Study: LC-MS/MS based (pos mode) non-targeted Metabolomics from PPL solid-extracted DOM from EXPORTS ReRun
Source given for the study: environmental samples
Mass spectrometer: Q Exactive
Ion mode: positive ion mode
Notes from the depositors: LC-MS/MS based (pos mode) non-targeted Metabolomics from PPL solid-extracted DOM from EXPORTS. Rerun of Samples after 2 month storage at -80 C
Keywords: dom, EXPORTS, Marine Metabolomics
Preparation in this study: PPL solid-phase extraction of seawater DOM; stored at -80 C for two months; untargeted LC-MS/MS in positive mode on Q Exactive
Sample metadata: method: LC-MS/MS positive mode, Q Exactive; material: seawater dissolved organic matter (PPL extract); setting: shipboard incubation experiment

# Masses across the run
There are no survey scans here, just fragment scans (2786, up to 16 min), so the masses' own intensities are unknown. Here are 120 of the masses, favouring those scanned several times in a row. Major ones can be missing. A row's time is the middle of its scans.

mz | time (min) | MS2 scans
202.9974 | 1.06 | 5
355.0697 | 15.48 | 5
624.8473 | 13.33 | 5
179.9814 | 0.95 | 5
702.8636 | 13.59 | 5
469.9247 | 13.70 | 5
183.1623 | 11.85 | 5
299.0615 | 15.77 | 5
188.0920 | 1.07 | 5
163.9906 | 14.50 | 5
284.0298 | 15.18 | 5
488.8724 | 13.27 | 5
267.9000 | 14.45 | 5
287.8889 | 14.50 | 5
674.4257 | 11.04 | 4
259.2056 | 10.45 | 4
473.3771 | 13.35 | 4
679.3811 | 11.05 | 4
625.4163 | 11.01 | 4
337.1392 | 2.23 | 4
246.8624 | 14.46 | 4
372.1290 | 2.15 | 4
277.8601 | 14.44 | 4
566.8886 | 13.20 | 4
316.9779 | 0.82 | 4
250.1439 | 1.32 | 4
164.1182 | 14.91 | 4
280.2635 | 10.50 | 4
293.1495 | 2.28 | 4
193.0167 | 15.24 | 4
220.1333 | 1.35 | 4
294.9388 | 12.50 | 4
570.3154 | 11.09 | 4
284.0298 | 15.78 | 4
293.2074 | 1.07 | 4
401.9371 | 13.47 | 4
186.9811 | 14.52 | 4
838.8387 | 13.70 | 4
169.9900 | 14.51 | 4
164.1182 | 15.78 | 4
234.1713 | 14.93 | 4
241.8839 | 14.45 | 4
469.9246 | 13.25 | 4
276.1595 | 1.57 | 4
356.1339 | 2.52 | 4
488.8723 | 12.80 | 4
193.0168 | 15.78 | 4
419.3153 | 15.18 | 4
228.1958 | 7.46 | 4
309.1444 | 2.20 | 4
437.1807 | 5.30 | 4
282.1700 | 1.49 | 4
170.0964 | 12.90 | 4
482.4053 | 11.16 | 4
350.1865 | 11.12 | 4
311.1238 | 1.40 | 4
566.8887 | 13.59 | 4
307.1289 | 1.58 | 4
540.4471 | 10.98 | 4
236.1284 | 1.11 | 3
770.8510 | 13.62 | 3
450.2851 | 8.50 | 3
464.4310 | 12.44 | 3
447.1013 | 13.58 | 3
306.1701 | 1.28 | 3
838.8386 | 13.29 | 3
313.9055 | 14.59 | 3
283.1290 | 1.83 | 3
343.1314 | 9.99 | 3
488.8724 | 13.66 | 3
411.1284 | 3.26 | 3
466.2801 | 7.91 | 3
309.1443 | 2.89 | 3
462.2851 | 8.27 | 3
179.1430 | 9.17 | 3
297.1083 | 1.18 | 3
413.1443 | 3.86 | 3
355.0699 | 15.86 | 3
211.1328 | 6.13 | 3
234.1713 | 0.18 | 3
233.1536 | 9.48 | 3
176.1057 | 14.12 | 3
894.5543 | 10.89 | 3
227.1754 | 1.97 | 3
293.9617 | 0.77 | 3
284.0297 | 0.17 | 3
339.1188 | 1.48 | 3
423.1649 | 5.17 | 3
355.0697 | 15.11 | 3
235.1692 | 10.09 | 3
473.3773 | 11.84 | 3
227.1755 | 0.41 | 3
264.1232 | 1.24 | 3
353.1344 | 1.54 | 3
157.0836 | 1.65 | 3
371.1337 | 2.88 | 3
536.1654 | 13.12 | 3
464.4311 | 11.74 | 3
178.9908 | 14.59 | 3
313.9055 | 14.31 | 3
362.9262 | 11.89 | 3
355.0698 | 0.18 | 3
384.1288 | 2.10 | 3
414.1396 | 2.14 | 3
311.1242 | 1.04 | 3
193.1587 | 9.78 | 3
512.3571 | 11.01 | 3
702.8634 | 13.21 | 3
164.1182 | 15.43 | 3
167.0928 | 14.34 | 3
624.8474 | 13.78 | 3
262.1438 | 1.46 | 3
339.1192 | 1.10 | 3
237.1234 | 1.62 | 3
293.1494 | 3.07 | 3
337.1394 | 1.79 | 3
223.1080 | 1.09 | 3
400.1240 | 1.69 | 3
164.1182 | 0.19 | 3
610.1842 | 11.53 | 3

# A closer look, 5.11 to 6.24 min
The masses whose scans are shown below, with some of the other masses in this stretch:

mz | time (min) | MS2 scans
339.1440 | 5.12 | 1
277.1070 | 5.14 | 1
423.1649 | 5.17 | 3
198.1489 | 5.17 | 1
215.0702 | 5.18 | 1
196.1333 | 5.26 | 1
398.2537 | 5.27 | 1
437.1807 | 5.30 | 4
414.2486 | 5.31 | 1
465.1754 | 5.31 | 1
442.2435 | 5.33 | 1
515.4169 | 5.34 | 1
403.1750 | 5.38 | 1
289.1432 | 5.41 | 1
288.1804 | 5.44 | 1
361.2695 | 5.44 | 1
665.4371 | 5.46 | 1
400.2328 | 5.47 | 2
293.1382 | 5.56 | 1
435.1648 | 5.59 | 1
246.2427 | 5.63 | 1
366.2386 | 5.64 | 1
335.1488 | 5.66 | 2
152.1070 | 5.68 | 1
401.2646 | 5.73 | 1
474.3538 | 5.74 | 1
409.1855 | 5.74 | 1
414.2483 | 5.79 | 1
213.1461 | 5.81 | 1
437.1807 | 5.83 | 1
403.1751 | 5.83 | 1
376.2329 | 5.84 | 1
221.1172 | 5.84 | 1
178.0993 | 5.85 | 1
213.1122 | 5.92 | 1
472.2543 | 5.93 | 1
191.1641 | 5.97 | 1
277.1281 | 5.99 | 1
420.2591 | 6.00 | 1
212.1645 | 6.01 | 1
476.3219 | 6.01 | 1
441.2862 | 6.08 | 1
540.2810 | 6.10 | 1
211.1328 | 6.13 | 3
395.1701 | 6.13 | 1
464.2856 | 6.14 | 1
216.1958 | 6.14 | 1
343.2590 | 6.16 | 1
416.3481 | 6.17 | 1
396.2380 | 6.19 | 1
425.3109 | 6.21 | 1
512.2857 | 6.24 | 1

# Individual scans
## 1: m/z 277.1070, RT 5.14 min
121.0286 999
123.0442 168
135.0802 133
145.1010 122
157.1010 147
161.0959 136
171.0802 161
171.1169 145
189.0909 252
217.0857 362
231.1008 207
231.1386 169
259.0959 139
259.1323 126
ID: Ion formula C15H17O5+; adduct and structure open. Estimated probability 0.99.
Annotated peaks: 217.0857 C13H13O3+; 189.0909 C12H13O2+; 171.1169 C13H15+; 171.0802 C12H11O+; 161.0959 C11H13O+; 157.1010 C12H13+; 145.1010 C11H13+; 135.0802 C9H11O+; 123.0442 C7H7O2+; 121.0286 C7H5O2+

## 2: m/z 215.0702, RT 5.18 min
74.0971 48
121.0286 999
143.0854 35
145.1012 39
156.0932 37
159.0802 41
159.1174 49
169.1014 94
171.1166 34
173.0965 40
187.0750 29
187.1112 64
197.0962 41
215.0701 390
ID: C13H11O3+; most likely C13H10O3 as [M+H]+. No structure assigned. Estimated probability 0.94.
Annotated peaks: 215.0701 precursor; 159.0802 C11H11O+; 121.0286 C7H5O2+
Candidates for C13H10O3 [M+H]+, with the chance of each: Phenyl salicylate, O=C(Oc1ccccc1)c1ccccc1O, p=0.15; 4,4'-Dihydroxybenzophenone, O=C(c1ccc(O)cc1)c1ccc(O)cc1, p=0.05; none of these, p=0.80

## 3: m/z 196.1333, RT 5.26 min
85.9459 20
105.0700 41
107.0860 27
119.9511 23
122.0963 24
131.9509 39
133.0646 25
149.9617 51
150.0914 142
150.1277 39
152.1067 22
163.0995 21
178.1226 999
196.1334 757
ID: Ion formula C11H18NO2+; adduct and structure open. Estimated probability 1.00.
Annotated peaks: 196.1334 precursor; 178.1226 C11H16NO+; 150.0914 C9H12NO+; 105.0700 C8H9+

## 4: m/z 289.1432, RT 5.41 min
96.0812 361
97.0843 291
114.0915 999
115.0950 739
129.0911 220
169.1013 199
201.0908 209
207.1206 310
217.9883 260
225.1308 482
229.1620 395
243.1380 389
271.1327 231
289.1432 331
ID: Ion formula probably C17H21O4+.

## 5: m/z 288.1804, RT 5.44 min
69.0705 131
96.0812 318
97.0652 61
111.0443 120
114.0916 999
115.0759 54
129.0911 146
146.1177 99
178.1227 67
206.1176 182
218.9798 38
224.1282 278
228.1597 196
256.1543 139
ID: C14H26NO5+; most likely C14H25NO5 as [M+H]+. No structure assigned. Estimated probability 1.00.
Annotated peaks: 256.1543 C13H22NO4+; 228.1597 C12H22NO3+; 224.1282 C12H18NO3+; 206.1176 C12H16NO2+; 178.1227 C11H16NO+; 146.1177 C7H16NO2+; 129.0911 C7H13O2+; 115.0759 C6H11O2+; 114.0916 C6H12NO+; 111.0443 C6H7O2+; 97.0652 C6H9O+; 96.0812 C6H10N+; 69.0705 C5H9+
Candidates for C14H25NO5 [M+H]+, with the chance of each: COC(=O)CCCCCNC(=O)CCCCCC(=O)O (in silico), p=0.10; COC(=O)CCCCCNC(=O)CCCCC(=O)OC (in silico), p=0.05; none of these, p=0.85

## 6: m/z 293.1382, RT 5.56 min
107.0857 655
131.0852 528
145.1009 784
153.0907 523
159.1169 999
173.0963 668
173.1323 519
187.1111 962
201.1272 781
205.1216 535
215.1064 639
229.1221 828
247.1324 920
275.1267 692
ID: Ion formula C16H21O5+; adduct and structure open. Estimated probability 1.00.
Annotated peaks: 229.1221 C15H17O2+; 215.1064 C14H15O2+; 201.1272 C14H17O+; 173.1323 C13H17+; 173.0963 C12H13O+; 159.1169 C12H15+; 153.0907 C9H13O2+; 145.1009 C11H13+; 131.0852 C10H11+; 107.0857 C8H11+

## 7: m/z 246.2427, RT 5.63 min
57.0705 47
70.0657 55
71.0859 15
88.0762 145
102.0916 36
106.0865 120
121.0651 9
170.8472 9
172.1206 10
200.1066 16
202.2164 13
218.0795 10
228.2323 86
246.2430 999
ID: Ion formula C14H32NO2+; adduct and structure open. Estimated probability 1.00.
Annotated peaks: 246.2430 precursor; 228.2323 C14H30NO+; 202.2164 C12H28NO+; 71.0859 C5H11+; 57.0705 C4H9+

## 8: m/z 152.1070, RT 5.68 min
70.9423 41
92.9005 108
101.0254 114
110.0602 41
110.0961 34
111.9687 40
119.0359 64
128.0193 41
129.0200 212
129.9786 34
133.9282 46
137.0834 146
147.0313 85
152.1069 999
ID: Ion formula C9H14NO+; adduct and structure open.

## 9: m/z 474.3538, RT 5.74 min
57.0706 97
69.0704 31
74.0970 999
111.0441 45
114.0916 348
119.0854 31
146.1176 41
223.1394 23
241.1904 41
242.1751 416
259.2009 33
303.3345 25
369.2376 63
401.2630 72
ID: Ion formula probably C24H48N3O6+. Estimated probability 0.70.
Annotated peaks: 242.1751 C13H24NO3+; 146.1176 C7H16NO2+; 114.0916 C6H12NO+; 111.0441 C6H7O2+; 74.0970 C4H12N+; 57.0706 C4H9+

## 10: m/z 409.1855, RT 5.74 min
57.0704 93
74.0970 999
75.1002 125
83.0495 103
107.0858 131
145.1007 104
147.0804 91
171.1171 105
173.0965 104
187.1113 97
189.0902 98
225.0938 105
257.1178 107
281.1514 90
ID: Ion formula probably C21H29O8+. Much of the strong signal is not assigned to this ion.

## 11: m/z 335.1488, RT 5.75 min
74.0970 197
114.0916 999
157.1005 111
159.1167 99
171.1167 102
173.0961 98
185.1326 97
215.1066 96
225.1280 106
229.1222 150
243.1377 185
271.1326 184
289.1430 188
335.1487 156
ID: Ion formula C18H23O6+; adduct and structure open. Much of the strong signal is not assigned to this ion.

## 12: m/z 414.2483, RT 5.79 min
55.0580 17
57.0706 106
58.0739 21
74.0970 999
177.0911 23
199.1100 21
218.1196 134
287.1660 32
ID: Ion formula probably C21H36NO7+. Estimated probability 0.53.
Annotated peaks: 74.0970 C4H12N+; 57.0706 C4H9+

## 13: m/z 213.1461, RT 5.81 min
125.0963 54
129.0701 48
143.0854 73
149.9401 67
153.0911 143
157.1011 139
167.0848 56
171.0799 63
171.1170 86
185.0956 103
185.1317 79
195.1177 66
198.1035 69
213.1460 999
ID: Ion formula C10H22NaO3+; adduct and structure open. Another ion of the same compound would help confirm this.

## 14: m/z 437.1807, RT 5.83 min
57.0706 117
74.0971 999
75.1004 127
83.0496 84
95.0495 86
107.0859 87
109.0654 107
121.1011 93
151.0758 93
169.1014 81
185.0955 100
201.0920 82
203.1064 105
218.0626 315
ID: Ion formula probably C22H29O9+. Much of the strong signal is not assigned to this ion.

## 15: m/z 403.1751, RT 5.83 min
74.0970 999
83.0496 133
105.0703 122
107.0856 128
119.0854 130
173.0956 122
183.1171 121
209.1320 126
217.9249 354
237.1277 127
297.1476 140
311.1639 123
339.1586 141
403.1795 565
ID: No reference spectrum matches. No formula scored well. Fragments with one fitting formula: 119.0854 C9H11+, 107.0856 C8H11+, 105.0703 C8H9+, 83.0496 C5H7O+, 74.0970 C4H12N+.

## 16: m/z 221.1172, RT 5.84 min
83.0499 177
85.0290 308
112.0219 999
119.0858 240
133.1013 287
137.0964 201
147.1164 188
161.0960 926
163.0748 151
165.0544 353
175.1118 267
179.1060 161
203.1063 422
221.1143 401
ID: Ion formula C13H17O3+; adduct and structure open. Estimated probability 1.00.
Annotated peaks: 203.1063 C13H15O2+; 175.1118 C12H15O+; 165.0544 C9H9O3+; 163.0748 C10H11O2+; 161.0960 C11H13O+; 147.1164 C11H15+; 137.0964 C9H13O+; 133.1013 C10H13+; 119.0858 C9H11+; 85.0290 C4H5O2+; 83.0499 C5H7O+

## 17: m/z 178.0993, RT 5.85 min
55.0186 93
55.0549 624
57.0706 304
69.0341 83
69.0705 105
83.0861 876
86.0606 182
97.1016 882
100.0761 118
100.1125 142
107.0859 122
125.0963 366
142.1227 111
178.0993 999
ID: C8H17ClNO+; most likely C8H16ClNO as [M+H]+. No structure assigned. Estimated probability 0.89.
Annotated peaks: 178.0993 precursor; 142.1227 C8H16NO+; 100.1125 C6H14N+; 100.0761 C5H10NO+; 97.1016 C7H13+; 86.0606 C4H8NO+; 83.0861 C6H11+; 69.0705 C5H9+; 69.0341 C4H5O+; 57.0706 C4H9+; 55.0549 C4H7+; 55.0186 C3H3O+
Candidates for C8H16ClNO [M+H]+, with the chance of each: 8-chlorooctanamide, NC(=O)CCCCCCCCl, p=0.34; 3-chlorooctanamide, CCCCCC(Cl)CC(N)=O, p=0.06; none of these, p=0.60

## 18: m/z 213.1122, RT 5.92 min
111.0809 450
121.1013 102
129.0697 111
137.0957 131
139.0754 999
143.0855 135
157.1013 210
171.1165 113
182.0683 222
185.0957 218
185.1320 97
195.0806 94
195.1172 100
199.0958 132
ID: Ion formula C11H17O4+; adduct and structure open. Estimated probability 0.95.
Annotated peaks: 139.0754 C8H11O2+; 137.0957 C9H13O+; 129.0697 C10H9+; 121.1013 C9H13+; 111.0809 C7H11O+

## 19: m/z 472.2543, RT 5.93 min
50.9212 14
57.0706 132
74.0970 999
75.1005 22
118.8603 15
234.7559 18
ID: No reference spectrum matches. Candidate ion formulas, none certain: C23H38NO9+ 0.37. Fragments with one fitting formula: 74.0970 C4H12N+.

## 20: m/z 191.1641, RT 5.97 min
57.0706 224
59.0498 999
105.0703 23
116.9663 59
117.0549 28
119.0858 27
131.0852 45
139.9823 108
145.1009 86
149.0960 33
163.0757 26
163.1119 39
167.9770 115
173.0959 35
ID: C10H23O3+; most likely C10H22O3 as [M+H]+. No structure assigned. Estimated probability 0.94. Likely class: Organooxygen compounds.
Annotated peaks: 59.0498 C3H7O+; 57.0706 C4H9+

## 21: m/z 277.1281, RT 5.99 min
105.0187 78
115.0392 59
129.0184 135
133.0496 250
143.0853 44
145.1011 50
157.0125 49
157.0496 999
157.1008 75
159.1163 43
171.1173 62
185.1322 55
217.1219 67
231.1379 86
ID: [M+H]+ of C12H20O7; best candidate, uncertain: Triethyl citrate, CCOC(=O)CC(O)(CC(=O)OCC)C(=O)OCC. Estimated probability 0.62.
Annotated peaks: 157.0496 C7H9O4+; 145.1011 C11H13+; 143.0853 C11H11+; 133.0496 C5H9O4+; 129.0184 C5H5O4+; 115.0392 C5H7O3+; 105.0187 C3H5O4+
Candidates for C12H20O7 [M+H]+, with the chance of each: Triethyl citrate, CCOC(=O)CC(O)(CC(=O)OCC)C(=O)OCC, p=0.62; none of these, p=0.38

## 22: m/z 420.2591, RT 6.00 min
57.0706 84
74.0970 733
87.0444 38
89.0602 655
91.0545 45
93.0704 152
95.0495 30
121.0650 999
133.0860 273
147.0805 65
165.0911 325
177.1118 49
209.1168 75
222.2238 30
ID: Ion formula C20H38NO8+; adduct and structure open. Estimated probability 0.99. Likely class: Phenol ethers.
Annotated peaks: 209.1168 C12H17O3+; 177.1118 C8H17O4+; 165.0911 C10H13O2+; 147.0805 C10H11O+; 133.0860 C6H13O3+; 121.0650 C8H9O+; 93.0704 C7H9+; 91.0545 C7H7+; 89.0602 C4H9O2+; 57.0706 C4H9+

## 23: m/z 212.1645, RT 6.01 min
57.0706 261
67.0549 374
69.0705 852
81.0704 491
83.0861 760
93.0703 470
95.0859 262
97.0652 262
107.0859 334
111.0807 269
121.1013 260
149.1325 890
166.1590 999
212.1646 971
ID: Level 3: related to the [M+H-H2O]+ ion of Dodecanedioic acid, O=C(O)CCCCCCCCCCC(=O)O, with +HN -O (-0.9840 Da). 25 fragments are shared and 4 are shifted. Ion formula C12H22NO2+. Suggests O replaced by NH (such as acid to amide). The scaffold is a hypothesis.
Annotated peaks: 212.1646 precursor; 166.1590 C11H20N+; 149.1325 C11H17+; 121.1013 C9H13+; 111.0807 C7H11O+; 107.0859 C8H11+; 97.0652 C6H9O+; 95.0859 C7H11+; 93.0703 C7H9+; 83.0861 C6H11+; 81.0704 C6H9+; 69.0705 C5H9+; 67.0549 C5H7+; 57.0706 C4H9+

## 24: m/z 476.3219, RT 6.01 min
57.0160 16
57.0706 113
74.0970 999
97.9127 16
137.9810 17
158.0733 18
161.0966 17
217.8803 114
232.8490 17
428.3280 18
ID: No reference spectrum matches. Candidate ion formulas, none certain: C24H46NO8+ 0.33. Fragments with one fitting formula: 74.0970 C4H12N+.

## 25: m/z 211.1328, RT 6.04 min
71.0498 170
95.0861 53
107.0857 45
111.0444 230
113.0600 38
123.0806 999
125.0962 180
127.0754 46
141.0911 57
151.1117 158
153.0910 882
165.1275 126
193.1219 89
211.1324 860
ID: Ion formula C12H19O3+; adduct and structure open. Estimated probability 1.00.
Annotated peaks: 211.1324 precursor; 193.1219 C12H17O2+; 165.1275 C11H17O+; 153.0910 C9H13O2+; 151.1117 C10H15O+; 141.0911 C8H13O2+; 127.0754 C7H11O2+; 125.0962 C8H13O+; 123.0806 C8H11O+; 111.0444 C6H7O2+; 107.0857 C8H11+; 95.0861 C7H11+; 71.0498 C4H7O+

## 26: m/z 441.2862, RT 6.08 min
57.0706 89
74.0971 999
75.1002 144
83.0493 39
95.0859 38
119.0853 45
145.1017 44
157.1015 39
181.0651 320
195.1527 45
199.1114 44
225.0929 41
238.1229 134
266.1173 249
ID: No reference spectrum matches. Candidate ion formulas, none certain: C25H37N4O3+ 0.46. Fragments with one fitting formula: 74.0971 C4H12N+.

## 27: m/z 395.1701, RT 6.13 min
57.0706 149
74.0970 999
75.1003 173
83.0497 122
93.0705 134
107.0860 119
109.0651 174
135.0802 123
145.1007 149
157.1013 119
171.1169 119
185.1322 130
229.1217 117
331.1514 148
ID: Ion formula probably C20H27O8+. Estimated probability 0.54.
Annotated peaks: 185.1322 C14H17+; 171.1169 C13H15+; 157.1013 C12H13+; 145.1007 C11H13+; 135.0802 C9H11O+; 109.0651 C7H9O+; 107.0860 C8H11+; 93.0705 C7H9+; 83.0497 C5H7O+; 57.0706 C4H9+

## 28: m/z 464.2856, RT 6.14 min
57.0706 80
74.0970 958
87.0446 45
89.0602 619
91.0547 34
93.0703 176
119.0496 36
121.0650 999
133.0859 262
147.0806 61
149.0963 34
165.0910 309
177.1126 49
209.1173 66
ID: Ion formula C22H42NO9+; adduct and structure open. Estimated probability 0.92.
Annotated peaks: 209.1173 C12H17O3+; 177.1126 C8H17O4+; 165.0910 C10H13O2+; 147.0806 C10H11O+; 133.0859 C6H13O3+; 121.0650 C8H9O+; 93.0703 C7H9+; 89.0602 C4H9O2+; 87.0446 C4H7O2+; 57.0706 C4H9+

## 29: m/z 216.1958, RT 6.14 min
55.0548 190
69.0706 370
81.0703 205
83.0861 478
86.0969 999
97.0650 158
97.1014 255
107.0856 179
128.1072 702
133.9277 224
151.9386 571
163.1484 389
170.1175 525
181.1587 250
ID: Ion formula C12H26NO2+; adduct and structure open. Estimated probability 1.00.
Annotated peaks: 181.1587 C12H21O+; 163.1484 C12H19+; 107.0856 C8H11+; 97.1014 C7H13+; 97.0650 C6H9O+; 83.0861 C6H11+; 81.0703 C6H9+; 69.0706 C5H9+; 55.0548 C4H7+

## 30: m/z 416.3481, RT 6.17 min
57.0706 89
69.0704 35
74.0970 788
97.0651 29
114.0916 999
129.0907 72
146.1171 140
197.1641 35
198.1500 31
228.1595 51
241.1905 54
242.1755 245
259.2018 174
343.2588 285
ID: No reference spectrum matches. Candidate ion formulas, none certain: C22H46N3O4+ 0.63. The first would be C22H45N3O4 as [M+H]+. Under C22H46N3O4+: assigned ions: 259.2018 C13H27N2O3+, 242.1755 C13H24NO3+, 228.1595 C12H22NO3+, 146.1171 C7H16NO2+, 129.0907 C7H13O2+, 114.0916 C6H12NO+, 74.0970 C4H12N+, 57.0706 C4H9+.

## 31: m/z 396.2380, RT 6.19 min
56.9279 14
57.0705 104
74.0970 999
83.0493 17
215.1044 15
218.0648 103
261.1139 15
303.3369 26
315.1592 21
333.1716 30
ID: Ion formula probably C21H34NO6+. Another ion of the same compound would help confirm this. Estimated probability 0.87.
Annotated peaks: 74.0970 C4H12N+; 57.0705 C4H9+

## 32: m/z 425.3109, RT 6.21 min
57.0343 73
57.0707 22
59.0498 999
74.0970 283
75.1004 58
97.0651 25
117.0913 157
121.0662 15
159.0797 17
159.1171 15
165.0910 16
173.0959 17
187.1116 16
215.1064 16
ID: [M+H]+ of C21H44O8; a weak lead is CC(O)COCC(C)OCC(C)OCC(C)OCC(C)OCC(C)OCC(C)O or something close to it. Estimated probability 0.52.
Annotated peaks: 117.0913 C6H13O2+; 59.0498 C3H7O+; 57.0343 C3H5O+

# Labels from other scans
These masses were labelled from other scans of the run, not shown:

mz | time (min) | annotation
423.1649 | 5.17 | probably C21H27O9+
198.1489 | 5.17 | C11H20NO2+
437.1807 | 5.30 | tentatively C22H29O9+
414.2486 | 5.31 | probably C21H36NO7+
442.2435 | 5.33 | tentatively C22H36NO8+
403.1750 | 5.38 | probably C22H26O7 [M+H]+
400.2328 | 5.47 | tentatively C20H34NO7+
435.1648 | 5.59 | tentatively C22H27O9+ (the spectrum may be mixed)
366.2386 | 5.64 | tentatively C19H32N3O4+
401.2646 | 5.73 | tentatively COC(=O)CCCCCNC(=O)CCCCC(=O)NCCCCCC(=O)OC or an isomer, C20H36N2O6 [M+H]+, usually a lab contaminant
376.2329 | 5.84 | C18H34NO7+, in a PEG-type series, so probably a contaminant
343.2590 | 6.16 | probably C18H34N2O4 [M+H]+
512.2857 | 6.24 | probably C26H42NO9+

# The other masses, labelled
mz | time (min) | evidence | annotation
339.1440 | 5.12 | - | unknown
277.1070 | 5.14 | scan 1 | C15H17O5+
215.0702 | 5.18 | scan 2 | probably C13H10O3 [M+H]+
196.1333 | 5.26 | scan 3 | C11H18NO2+
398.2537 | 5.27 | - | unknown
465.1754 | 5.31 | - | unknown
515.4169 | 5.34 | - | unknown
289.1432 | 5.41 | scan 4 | tentatively C17H21O4+
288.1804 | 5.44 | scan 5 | probably C14H25NO5 [M+H]+
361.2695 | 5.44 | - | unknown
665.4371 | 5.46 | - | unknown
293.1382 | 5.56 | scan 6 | C16H21O5+
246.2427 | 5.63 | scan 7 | C14H32NO2+
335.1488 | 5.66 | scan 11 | probably C18H23O6+ (the spectrum may be mixed)
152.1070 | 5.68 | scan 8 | probably C9H14NO+
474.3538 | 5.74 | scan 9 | tentatively C24H48N3O6+
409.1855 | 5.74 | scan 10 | tentatively C21H29O8+ (the spectrum may be mixed)
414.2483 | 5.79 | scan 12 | tentatively C21H36NO7+
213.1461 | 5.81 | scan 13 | probably C10H22NaO3+
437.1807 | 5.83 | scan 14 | tentatively C22H29O9+ (the spectrum may be mixed)
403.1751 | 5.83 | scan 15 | unknown
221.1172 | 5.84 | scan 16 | C13H17O3+
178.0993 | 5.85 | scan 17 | probably C8H16ClNO [M+H]+
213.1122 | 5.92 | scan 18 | C11H17O4+
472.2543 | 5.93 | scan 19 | unknown
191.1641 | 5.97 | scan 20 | probably C10H22O3 [M+H]+
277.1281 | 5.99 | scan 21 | tentatively Triethyl citrate, C12H20O7 [M+H]+, usually a lab contaminant
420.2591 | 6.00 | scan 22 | C20H38NO8+, in a PEG-type series, so probably a contaminant
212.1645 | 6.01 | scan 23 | C12H22NO2+
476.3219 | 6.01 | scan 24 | unknown
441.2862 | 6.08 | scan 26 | unknown
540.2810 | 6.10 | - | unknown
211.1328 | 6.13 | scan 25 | C12H19O3+
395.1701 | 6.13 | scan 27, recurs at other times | tentatively C20H27O8+ (perhaps background, or a peak's tail)
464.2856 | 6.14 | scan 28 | C22H42NO9+, in a PEG-type series, so probably a contaminant
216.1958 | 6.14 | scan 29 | C12H26NO2+
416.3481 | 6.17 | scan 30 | unknown
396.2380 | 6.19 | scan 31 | tentatively C21H34NO6+
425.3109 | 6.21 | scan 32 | tentatively CC(O)COCC(C)OCC(C)OCC(C)OCC(C)OCC(C)OCC(C)O or an isomer, C21H44O8 [M+H]+, usually a lab contaminant